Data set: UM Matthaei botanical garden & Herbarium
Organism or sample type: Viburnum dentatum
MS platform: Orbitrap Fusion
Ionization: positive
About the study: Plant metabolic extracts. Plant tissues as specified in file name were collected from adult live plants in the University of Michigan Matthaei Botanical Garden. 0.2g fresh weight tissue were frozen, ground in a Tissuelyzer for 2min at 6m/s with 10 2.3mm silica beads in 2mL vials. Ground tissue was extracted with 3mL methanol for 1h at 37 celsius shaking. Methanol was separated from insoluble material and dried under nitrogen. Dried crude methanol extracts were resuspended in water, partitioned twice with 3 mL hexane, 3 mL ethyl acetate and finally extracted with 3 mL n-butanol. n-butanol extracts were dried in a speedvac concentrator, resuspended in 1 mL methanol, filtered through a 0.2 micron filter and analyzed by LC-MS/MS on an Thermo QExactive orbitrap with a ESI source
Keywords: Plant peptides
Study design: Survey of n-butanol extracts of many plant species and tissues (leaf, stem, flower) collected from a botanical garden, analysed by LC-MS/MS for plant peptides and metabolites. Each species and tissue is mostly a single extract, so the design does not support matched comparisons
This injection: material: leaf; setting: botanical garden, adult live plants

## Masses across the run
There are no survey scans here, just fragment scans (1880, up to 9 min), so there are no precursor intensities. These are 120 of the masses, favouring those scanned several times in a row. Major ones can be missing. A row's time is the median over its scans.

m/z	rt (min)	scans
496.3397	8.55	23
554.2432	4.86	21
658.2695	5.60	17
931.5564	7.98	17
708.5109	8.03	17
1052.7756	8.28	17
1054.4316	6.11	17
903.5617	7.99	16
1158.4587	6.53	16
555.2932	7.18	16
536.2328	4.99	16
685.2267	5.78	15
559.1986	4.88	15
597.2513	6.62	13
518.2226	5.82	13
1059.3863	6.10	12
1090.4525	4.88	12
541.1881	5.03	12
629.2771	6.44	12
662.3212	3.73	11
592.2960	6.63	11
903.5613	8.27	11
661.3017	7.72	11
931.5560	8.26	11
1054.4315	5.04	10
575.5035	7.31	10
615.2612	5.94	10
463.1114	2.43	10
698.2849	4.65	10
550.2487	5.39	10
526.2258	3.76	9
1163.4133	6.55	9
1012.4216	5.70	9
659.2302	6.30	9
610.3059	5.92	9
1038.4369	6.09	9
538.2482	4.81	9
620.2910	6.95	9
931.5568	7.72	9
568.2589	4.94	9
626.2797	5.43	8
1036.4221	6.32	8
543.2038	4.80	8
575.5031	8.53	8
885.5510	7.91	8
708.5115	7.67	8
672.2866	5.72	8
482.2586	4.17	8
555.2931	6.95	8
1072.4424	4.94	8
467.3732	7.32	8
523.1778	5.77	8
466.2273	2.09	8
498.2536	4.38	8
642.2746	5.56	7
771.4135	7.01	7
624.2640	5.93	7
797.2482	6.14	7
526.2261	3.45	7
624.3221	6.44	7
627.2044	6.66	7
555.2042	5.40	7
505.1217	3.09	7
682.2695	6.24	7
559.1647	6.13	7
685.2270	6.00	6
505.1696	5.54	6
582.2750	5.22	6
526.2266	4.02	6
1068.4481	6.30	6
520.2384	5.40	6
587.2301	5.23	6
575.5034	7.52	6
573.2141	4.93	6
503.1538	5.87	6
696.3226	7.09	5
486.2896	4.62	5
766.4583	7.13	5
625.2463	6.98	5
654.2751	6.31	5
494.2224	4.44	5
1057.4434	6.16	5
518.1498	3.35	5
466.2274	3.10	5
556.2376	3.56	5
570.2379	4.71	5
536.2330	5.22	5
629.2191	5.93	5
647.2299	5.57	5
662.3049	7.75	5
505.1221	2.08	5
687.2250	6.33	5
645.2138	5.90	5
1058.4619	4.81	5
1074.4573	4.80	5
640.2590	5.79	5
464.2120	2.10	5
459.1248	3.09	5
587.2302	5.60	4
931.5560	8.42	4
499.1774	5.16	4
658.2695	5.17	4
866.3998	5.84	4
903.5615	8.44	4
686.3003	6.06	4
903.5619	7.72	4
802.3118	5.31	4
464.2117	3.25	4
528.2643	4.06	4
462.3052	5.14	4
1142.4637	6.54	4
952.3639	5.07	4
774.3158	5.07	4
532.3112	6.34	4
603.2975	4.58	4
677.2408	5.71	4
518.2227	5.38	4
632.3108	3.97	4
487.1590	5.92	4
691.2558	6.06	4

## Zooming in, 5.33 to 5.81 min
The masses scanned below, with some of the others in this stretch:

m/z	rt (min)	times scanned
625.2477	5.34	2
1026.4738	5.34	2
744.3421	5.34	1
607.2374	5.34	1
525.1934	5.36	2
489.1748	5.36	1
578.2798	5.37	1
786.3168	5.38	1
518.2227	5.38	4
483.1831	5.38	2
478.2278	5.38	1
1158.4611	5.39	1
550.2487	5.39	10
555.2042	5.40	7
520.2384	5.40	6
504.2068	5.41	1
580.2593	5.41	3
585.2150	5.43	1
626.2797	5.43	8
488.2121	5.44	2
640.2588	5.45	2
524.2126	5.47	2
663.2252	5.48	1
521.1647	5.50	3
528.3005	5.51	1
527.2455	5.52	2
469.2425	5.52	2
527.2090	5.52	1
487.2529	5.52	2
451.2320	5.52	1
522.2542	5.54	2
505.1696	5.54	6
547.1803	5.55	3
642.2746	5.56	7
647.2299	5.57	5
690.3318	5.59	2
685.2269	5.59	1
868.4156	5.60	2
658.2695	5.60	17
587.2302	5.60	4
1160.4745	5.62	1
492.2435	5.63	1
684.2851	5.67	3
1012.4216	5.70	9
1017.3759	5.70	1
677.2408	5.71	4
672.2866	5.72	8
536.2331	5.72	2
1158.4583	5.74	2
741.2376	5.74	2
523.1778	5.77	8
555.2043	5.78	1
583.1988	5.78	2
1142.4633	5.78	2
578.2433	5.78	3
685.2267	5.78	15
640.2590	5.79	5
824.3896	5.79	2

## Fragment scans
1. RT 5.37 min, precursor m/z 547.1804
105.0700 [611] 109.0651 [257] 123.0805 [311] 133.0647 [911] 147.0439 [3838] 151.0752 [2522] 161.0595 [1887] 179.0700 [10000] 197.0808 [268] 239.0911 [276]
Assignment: Ion formula C27H31O12+; adduct and structure open. Likely class: Prenol lipids.
Peaks: 105.0700 C8H9+ | 133.0647 C9H9O+ | 147.0439 C9H7O2+ | 151.0752 C9H11O2+

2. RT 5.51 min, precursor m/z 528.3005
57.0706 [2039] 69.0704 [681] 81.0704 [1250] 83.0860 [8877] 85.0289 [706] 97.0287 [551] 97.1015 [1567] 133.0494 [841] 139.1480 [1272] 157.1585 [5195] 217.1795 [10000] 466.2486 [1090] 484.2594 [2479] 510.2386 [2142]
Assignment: Ion formula probably C23H46NO12+.
Peaks: 57.0706 C4H9+ | 69.0704 C5H9+ | 81.0704 C6H9+ | 83.0860 C6H11+ | 85.0289 C4H5O2+ | 97.0287 C5H5O2+ | 97.1015 C7H13+ | 133.0494 C5H9O4+ | 139.1480 C10H19+ | 157.1585 C10H21O+ | 217.1795 C12H25O3+

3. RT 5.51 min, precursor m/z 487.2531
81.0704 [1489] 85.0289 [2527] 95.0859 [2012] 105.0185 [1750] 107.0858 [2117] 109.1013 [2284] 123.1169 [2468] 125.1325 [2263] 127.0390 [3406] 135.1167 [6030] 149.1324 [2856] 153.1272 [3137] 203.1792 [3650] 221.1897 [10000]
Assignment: Ion formula C24H39O10+; adduct and structure open.
Peaks: 81.0704 C6H9+ | 85.0289 C4H5O2+ | 95.0859 C7H11+ | 105.0185 C3H5O4+ | 107.0858 C8H11+ | 109.1013 C8H13+ | 123.1169 C9H15+ | 125.1325 C9H17+ | 127.0390 C6H7O3+ | 135.1167 C10H15+ | 149.1324 C11H17+ | 153.1272 C10H17O+ | 203.1792 C15H23+ | 221.1897 C15H25O+

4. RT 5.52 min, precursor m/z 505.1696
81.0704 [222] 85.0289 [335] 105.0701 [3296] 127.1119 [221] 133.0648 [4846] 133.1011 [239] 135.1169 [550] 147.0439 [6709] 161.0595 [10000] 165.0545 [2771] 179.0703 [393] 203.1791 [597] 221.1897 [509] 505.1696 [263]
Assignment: Ion formula C25H29O11+; adduct and structure open.
Peaks: 105.0701 C8H9+ | 133.0648 C9H9O+ | 135.1169 C10H15+ | 147.0439 C9H7O2+ | 165.0545 C9H9O3+ | 203.1791 C15H23+ | 505.1696 C25H29O11+ precursor

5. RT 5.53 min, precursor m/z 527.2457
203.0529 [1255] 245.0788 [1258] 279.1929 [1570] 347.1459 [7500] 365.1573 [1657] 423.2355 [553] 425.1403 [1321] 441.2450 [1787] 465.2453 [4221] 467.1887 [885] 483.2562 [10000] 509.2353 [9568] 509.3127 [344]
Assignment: Ion formula C24H40NaO11+; adduct and structure open.
Peaks: 203.0529 C6H12NaO6+ | 245.0788 C12H14NaO4+ | 279.1929 C15H28NaO3+ | 347.1459 C17H24NaO6+ | 365.1573 C17H26NaO7+ | 423.2355 C21H36NaO7+ | 441.2450 C21H38NaO8+ | 465.2453 C23H38NaO8+ | 467.1887 C21H32NaO10+ | 483.2562 C23H40NaO9+ | 509.2353 C24H38NaO10+

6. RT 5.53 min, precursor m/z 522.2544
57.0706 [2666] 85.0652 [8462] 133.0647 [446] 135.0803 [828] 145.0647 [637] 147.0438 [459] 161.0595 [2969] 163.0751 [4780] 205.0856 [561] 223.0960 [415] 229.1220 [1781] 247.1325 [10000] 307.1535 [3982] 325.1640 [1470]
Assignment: Ion C23H40NO12+, likely [M+NH4]+ of C23H36O12; structure open.
Peaks: 57.0706 C4H9+ | 85.0652 C5H9O+ | 133.0647 C9H9O+ | 135.0803 C9H11O+ | 145.0647 C10H9O+ | 147.0438 C9H7O2+ | 163.0751 C10H11O2+ | 205.0856 C12H13O3+ | 223.0960 C12H15O4+ | 229.1220 C15H17O2+ | 247.1325 C15H19O3+ | 325.1640 C17H25O6+

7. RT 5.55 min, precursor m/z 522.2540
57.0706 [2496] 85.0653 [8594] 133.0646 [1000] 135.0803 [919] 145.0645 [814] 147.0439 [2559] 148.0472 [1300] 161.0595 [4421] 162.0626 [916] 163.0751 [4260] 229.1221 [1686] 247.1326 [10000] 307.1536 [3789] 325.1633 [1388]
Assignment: Ion C23H40NO12+, likely [M+NH4]+ of C23H36O12; structure open.
Peaks: 57.0706 C4H9+ | 85.0653 C5H9O+ | 133.0646 C9H9O+ | 135.0803 C9H11O+ | 145.0645 C10H9O+ | 147.0439 C9H7O2+ | 163.0751 C10H11O2+ | 229.1221 C15H17O2+ | 247.1326 C15H19O3+

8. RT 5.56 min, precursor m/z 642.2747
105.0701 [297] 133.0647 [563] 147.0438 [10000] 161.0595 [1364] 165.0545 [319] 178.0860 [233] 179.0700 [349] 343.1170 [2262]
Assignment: [M+NH4]+ of C30H40O14; a weak lead is Luzonoside b, CC(C)CC(=O)OC1OC=C(COC2OC(CO)C(O)C(O)C2O)C2CC(OC(=O)C=Cc3ccc(O)cc3)C(O)(CO)C12 or something close to it.
Peaks: 133.0647 C9H9O+ | 147.0438 C9H7O2+ | 343.1170 C19H19O6+
Chance of each structure for C30H40O14 [M+NH4]+: 21% Luzonoside b, CC(C)CC(=O)OC1OC=C(COC2OC(CO)C(O)C(O)C2O)C2CC(OC(=O)C=Cc3ccc(O)cc3)C(O)(CO)C12 | 5% CC(C)CC(=O)OC1OC=C(COC2OC(CO)C(O)C(O)C2O)C2CC(O)C(O)(COC(=O)C=Cc3ccc(O)cc3)C12 (in silico) | 74% other

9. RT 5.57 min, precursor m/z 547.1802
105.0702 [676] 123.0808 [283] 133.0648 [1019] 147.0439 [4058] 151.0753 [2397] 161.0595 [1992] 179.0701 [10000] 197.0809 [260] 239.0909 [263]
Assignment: Ion formula C27H31O12+; adduct and structure open.
Peaks: 105.0702 C8H9+ | 133.0648 C9H9O+ | 147.0439 C9H7O2+ | 151.0753 C9H11O2+

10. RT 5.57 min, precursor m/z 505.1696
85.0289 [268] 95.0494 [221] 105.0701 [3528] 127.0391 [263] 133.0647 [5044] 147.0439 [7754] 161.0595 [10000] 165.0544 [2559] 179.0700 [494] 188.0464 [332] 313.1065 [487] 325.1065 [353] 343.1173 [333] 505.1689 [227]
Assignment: Ion formula C25H29O11+; adduct and structure open.
Peaks: 105.0701 C8H9+ | 133.0647 C9H9O+ | 147.0439 C9H7O2+ | 165.0544 C9H9O3+ | 313.1065 C18H17O5+ | 505.1689 C25H29O11+ precursor

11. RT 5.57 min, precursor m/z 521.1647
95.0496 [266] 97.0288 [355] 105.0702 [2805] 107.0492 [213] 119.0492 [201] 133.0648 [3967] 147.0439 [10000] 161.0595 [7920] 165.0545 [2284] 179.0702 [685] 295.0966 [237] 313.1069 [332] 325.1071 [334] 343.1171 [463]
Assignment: Ion formula C25H29O12+; adduct and structure open.
Peaks: 105.0702 C8H9+ | 133.0648 C9H9O+ | 147.0439 C9H7O2+ | 165.0545 C9H9O3+ | 343.1171 C19H19O6+

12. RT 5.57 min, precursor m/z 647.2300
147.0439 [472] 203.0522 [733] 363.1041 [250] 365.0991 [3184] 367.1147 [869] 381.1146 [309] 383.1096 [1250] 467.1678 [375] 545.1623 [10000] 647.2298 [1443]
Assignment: Comes out with scan 8, and the two masses fit one molecule, C30H40O14, as [M+NH4]+ there and [M+Na]+ here. [M+Na]+ of C30H40O14; a weak lead is Luzonoside b, CC(C)CC(=O)OC1OC=C(COC2OC(CO)C(O)C(O)C2O)C2CC(OC(=O)C=Cc3ccc(O)cc3)C(O)(CO)C12 or something close to it. Likely class: Prenol lipids.
Peaks: 147.0439 C9H7O2+ | 203.0522 C6H12NaO6+ | 365.0991 C19H18NaO6+ | 367.1147 C19H20NaO6+ | 383.1096 C19H20NaO7+ | 545.1623 C25H30NaO12+ | 647.2298 C30H40NaO14+ precursor
Chance of each structure for C30H40O14 [M+Na]+: 21% Luzonoside b, CC(C)CC(=O)OC1OC=C(COC2OC(CO)C(O)C(O)C2O)C2CC(OC(=O)C=Cc3ccc(O)cc3)C(O)(CO)C12 | 5% CC(C)CC(=O)OC1OC=C(COC2OC(CO)C(O)C(O)C2O)C2CC(O)C(O)(COC(=O)C=Cc3ccc(O)cc3)C12 (in silico) | 74% other

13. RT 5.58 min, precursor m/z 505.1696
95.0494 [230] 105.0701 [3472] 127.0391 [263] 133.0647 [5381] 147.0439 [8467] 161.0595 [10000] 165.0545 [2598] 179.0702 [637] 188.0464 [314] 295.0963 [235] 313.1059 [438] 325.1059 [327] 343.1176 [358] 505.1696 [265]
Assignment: Ion formula C25H29O11+; adduct and structure open.
Peaks: 105.0701 C8H9+ | 133.0647 C9H9O+ | 147.0439 C9H7O2+ | 165.0545 C9H9O3+ | 505.1696 C25H29O11+ precursor

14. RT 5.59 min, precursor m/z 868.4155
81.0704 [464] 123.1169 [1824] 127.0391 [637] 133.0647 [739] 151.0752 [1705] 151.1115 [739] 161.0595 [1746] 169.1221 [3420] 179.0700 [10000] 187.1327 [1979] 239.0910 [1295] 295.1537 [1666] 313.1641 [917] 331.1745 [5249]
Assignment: Fragments with one fitting formula: 169.1221 C10H17O2+, 151.1115 C10H15O+, 127.0391 C6H7O3+, 123.1169 C9H15+.

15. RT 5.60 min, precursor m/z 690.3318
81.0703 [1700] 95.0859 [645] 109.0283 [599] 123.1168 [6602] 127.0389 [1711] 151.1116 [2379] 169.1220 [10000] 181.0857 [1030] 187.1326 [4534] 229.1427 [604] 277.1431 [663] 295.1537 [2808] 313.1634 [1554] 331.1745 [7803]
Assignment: Ion C32H52NO15+, likely [M+NH4]+ of C32H48O15; structure open.
Peaks: 81.0703 C6H9+ | 95.0859 C7H11+ | 109.0283 C6H5O2+ | 123.1168 C9H15+ | 127.0389 C6H7O3+ | 151.1116 C10H15O+ | 169.1220 C10H17O2+ | 181.0857 C10H13O3+ | 187.1326 C10H19O3+ | 229.1427 C12H21O4+ | 277.1431 C16H21O4+ | 295.1537 C16H23O5+ | 331.1745 C16H27O7+

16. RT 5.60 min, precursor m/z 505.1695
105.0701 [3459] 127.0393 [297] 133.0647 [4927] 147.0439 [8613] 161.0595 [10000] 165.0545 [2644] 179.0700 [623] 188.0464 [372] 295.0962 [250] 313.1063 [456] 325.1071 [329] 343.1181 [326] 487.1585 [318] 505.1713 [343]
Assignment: Ion formula C25H29O11+; adduct and structure open.
Peaks: 105.0701 C8H9+ | 133.0647 C9H9O+ | 147.0439 C9H7O2+ | 165.0545 C9H9O3+ | 313.1063 C18H17O5+ | 505.1713 C25H29O11+ precursor

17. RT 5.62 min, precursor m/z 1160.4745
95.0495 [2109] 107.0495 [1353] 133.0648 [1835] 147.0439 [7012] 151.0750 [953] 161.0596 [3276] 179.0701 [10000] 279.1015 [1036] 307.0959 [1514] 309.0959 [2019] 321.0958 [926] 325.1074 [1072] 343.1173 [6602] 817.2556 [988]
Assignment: Fragments with one fitting formula: 107.0495 C7H7O+, 95.0495 C6H7O+.

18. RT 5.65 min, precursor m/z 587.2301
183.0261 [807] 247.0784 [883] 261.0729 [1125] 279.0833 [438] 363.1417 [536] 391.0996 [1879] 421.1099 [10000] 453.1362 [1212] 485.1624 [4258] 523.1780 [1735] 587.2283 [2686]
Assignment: Ion C25H40NaO14+, likely [M+Na]+ of C25H40O14; structure open. Much of the strong signal is not assigned to this ion.

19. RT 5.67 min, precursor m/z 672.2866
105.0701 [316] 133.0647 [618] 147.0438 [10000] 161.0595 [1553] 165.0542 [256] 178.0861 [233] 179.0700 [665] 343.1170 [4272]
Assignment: Ion C31H46NO15+, likely [M+NH4]+ of C31H42O15; structure open. Another ion of the same compound would help confirm this.
Peaks: 133.0647 C9H9O+ | 147.0438 C9H7O2+ | 343.1170 C19H19O6+

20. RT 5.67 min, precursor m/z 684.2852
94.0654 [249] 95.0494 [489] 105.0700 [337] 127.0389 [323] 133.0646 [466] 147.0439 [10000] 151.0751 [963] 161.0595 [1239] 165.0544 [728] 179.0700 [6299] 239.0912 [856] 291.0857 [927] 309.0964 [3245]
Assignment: [M+NH4]+ of C32H42O15; a weak lead is CC(=O)OCC1(O)C(O)CC2C(COC3OC(CO)C(O)C(O)C3OC(=O)C=Cc3ccc(O)cc3)=COC(OC(=O)CC(C)C)C21 or something close to it. Likely class: Prenol lipids.
Peaks: 95.0494 C6H7O+ | 133.0646 C9H9O+ | 147.0439 C9H7O2+ | 151.0751 C9H11O2+ | 165.0544 C9H9O3+ | 239.0912 C12H15O5+ | 291.0857 C15H15O6+ | 309.0964 C15H17O7+

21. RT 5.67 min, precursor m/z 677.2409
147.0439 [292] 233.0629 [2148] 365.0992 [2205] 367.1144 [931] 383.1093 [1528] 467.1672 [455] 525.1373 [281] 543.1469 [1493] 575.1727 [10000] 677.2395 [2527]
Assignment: Appears at about the same time as scan 19, and the two masses fit one molecule, C31H42O15, as [M+NH4]+ there and [M+Na]+ here. The ion is then C31H42NaO15+.
Peaks: 233.0629 C7H14NaO7+ | 365.0992 C19H18NaO6+ | 367.1144 C19H20NaO6+ | 383.1093 C19H20NaO7+ | 467.1672 C24H28NaO8+ | 543.1469 C25H28NaO12+ | 575.1727 C26H32NaO13+ | 677.2395 C31H42NaO15+ precursor

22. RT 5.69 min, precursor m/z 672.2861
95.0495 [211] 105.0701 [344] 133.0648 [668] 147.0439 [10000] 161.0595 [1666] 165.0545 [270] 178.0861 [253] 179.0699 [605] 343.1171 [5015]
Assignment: Ion C31H46NO15+, likely [M+NH4]+ of C31H42O15; structure open. Another ion of the same compound would help confirm this.
Peaks: 133.0648 C9H9O+ | 147.0439 C9H7O2+ | 343.1171 C19H19O6+

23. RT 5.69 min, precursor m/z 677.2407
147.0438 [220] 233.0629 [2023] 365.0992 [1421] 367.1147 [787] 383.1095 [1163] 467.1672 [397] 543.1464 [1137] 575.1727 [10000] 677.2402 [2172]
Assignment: Elutes with scan 19, and together they fit one molecule, C31H42O15, as [M+NH4]+ there and [M+Na]+ here. The ion is then C31H42NaO15+.
Peaks: 233.0629 C7H14NaO7+ | 365.0992 C19H18NaO6+ | 367.1147 C19H20NaO6+ | 383.1095 C19H20NaO7+ | 543.1464 C25H28NaO12+ | 575.1727 C26H32NaO13+ | 677.2402 C31H42NaO15+ precursor

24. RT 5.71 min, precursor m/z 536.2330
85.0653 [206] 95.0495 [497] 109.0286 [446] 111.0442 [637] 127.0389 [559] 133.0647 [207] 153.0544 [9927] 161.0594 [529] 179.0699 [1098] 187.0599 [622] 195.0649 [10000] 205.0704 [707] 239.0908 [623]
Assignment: Ion C23H38NO13+, likely [M+NH4]+ of C23H34O13; structure open.
Peaks: 95.0495 C6H7O+ | 109.0286 C6H5O2+ | 111.0442 C6H7O2+ | 127.0389 C6H7O3+ | 153.0544 C8H9O3+ | 187.0599 C8H11O5+ | 195.0649 C10H11O4+ | 205.0704 C8H13O6+ | 239.0908 C12H15O5+

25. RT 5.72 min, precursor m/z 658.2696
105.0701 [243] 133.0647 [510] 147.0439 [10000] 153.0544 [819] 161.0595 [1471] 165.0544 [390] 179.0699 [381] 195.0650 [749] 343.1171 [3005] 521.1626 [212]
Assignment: Ion C30H44NO15+, likely [M+NH4]+ of C30H40O15; structure open.
Peaks: 133.0647 C9H9O+ | 147.0439 C9H7O2+ | 153.0544 C8H9O3+ | 195.0650 C10H11O4+ | 343.1171 C19H19O6+

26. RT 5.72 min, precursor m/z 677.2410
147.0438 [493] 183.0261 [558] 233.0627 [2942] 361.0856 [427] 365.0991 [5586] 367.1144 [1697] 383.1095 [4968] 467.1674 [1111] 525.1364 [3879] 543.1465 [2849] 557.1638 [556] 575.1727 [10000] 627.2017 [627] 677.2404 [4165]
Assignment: Comes out with scan 19, and together they fit one molecule, C31H42O15, as [M+NH4]+ there and [M+Na]+ here. That would make the ion C31H42NaO15+.
Peaks: 147.0438 C9H7O2+ | 183.0261 C6H8NaO5+ | 233.0627 C7H14NaO7+ | 361.0856 C25H13O3+ | 365.0991 C19H18NaO6+ | 367.1144 C19H20NaO6+ | 383.1095 C19H20NaO7+ | 467.1674 C24H28NaO8+ | 543.1465 C25H28NaO12+ | 557.1638 C26H30NaO12+ | 575.1727 C26H32NaO13+ | 677.2404 C31H42NaO15+ precursor

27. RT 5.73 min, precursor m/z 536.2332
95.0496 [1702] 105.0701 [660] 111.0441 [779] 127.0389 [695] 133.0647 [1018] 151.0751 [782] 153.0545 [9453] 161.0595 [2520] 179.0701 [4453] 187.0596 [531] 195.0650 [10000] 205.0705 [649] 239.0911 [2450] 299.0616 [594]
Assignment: Ion C23H38NO13+, likely [M+NH4]+ of C23H34O13; structure open.
Peaks: 95.0496 C6H7O+ | 105.0701 C8H9+ | 111.0441 C6H7O2+ | 127.0389 C6H7O3+ | 133.0647 C9H9O+ | 151.0751 C9H11O2+ | 153.0545 C8H9O3+ | 187.0596 C8H11O5+ | 195.0650 C10H11O4+ | 205.0705 C8H13O6+ | 239.0911 C12H15O5+ | 299.0616 C9H15O11+

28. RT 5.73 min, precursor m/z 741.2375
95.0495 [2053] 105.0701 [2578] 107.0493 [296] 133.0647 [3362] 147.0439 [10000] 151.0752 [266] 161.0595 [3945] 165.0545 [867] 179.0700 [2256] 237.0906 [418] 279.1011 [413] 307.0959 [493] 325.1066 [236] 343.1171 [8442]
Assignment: Ion formula C37H41O16+; adduct and structure open. Likely class: Prenol lipids.
Peaks: 95.0495 C6H7O+ | 105.0701 C8H9+ | 133.0647 C9H9O+ | 147.0439 C9H7O2+ | 165.0545 C9H9O3+ | 237.0906 C16H13O2+ | 279.1011 C18H15O3+ | 307.0959 C19H15O4+ | 343.1171 C19H19O6+

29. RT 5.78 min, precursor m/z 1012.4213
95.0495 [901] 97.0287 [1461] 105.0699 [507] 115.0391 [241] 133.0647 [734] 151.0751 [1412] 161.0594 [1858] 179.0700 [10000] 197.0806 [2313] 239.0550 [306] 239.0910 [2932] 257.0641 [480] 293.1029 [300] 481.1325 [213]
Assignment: Fragments with one fitting formula: 105.0699 C8H9+, 97.0287 C5H5O2+, 95.0495 C6H7O+.

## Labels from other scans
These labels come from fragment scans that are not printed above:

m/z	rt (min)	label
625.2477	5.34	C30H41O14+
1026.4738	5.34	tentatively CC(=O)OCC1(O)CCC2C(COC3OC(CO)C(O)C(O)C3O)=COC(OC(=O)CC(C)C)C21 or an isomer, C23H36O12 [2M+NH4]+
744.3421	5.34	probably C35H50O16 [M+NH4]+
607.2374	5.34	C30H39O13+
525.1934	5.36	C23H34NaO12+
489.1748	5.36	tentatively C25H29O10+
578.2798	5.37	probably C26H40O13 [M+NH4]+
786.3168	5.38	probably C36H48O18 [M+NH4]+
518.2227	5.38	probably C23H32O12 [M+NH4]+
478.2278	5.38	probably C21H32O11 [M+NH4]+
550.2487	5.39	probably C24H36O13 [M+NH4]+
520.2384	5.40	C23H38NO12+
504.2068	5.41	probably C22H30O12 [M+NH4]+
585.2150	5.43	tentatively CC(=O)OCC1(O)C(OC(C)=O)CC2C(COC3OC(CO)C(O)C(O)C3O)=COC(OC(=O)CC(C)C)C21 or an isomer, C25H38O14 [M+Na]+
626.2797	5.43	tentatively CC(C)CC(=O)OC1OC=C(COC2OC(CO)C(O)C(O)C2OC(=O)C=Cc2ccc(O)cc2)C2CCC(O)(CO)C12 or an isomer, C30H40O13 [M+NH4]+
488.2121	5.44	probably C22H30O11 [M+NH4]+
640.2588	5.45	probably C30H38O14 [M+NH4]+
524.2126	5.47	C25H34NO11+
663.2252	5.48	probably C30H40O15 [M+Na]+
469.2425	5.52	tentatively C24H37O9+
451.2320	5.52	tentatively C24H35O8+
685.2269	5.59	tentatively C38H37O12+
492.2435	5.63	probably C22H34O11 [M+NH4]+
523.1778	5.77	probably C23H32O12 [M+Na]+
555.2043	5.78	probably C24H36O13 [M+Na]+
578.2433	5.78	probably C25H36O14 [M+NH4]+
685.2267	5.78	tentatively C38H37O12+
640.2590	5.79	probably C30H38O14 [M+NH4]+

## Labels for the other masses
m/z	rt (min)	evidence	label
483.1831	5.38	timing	probably [M+Na]+ of the molecule that gives 478.2278 (C21H32O11)
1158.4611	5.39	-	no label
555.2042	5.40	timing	probably [M+Na]+ of the molecule that gives 550.2487 (C24H36O13)
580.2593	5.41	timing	probably [M+NH4]+ of the molecule that gives 585.2150 (C25H38O14)
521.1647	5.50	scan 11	C25H29O12+
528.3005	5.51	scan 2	tentatively C23H46NO12+
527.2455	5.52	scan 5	C24H40NaO11+
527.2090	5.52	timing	probably [M+Na]+ of the molecule that gives 522.2542 (C23H36O12)
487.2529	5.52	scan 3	C24H39O10+
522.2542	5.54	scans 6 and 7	probably C23H36O12 [M+NH4]+
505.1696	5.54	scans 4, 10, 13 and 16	C25H29O11+
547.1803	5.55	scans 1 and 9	C27H31O12+
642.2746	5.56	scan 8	tentatively Luzonoside b or an isomer, C30H40O14 [M+NH4]+
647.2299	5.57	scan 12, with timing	probably [M+Na]+ of the molecule that gives 642.2746 (tentatively Luzonoside b or an isomer)
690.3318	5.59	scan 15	probably C32H48O15 [M+NH4]+
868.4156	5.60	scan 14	no label
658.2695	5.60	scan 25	probably C30H40O15 [M+NH4]+
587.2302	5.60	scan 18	probably C25H40O14 [M+Na]+ (the spectrum may be mixed)
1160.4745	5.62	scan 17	no label
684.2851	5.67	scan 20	tentatively CC(=O)OCC1(O)C(O)CC2C(COC3OC(CO)C(O)C(O)C3OC(=O)C=Cc3ccc(O)cc3)=COC(OC(=O)CC(C)C)C21 or an isomer, C32H42O15 [M+NH4]+
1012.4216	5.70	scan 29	no label
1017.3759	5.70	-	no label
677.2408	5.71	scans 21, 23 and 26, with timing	probably [M+Na]+ of the molecule that gives 672.2866 (C31H42O15)
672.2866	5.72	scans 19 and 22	probably C31H42O15 [M+NH4]+
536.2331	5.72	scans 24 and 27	probably C23H34O13 [M+NH4]+
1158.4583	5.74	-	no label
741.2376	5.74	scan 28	C37H41O16+
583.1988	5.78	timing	probably [M+Na]+ of the molecule that gives 578.2433 (C25H36O14)
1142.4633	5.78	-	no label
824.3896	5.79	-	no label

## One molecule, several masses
- At 5.38 min, 2 masses probably come from one molecule, C21H32O11: 478.2278 [M+NH4]+ and 483.1831 [M+Na]+.
- At 5.39 min, 2 masses probably come from one molecule, C24H36O13: 550.2487 [M+NH4]+ and 555.2042 [M+Na]+.
- At 5.43 min, 2 masses probably come from one molecule, tentatively CC(=O)OCC1(O)C(OC(C)=O)CC2C(COC3OC(CO)C(O)C(O)C3O)=COC(OC(=O)CC(C)C)C21 or an isomer (C25H38O14): 585.2150 [M+Na]+ and 580.2593 [M+NH4]+.
- At 5.54 min, 2 masses probably come from one molecule, C23H36O12: 522.2542 [M+NH4]+ and 527.2090 [M+Na]+.
- At 5.56 min, 2 masses probably come from one molecule, tentatively Luzonoside b or an isomer (C30H40O14): 642.2746 [M+NH4]+ and 647.2299 [M+Na]+.
- At 5.72 min, 2 masses probably come from one molecule, C31H42O15: 672.2866 [M+NH4]+ and 677.2408 [M+Na]+.
- At 5.78 min, 2 masses probably come from one molecule, C25H36O14: 578.2433 [M+NH4]+ and 583.1988 [M+Na]+.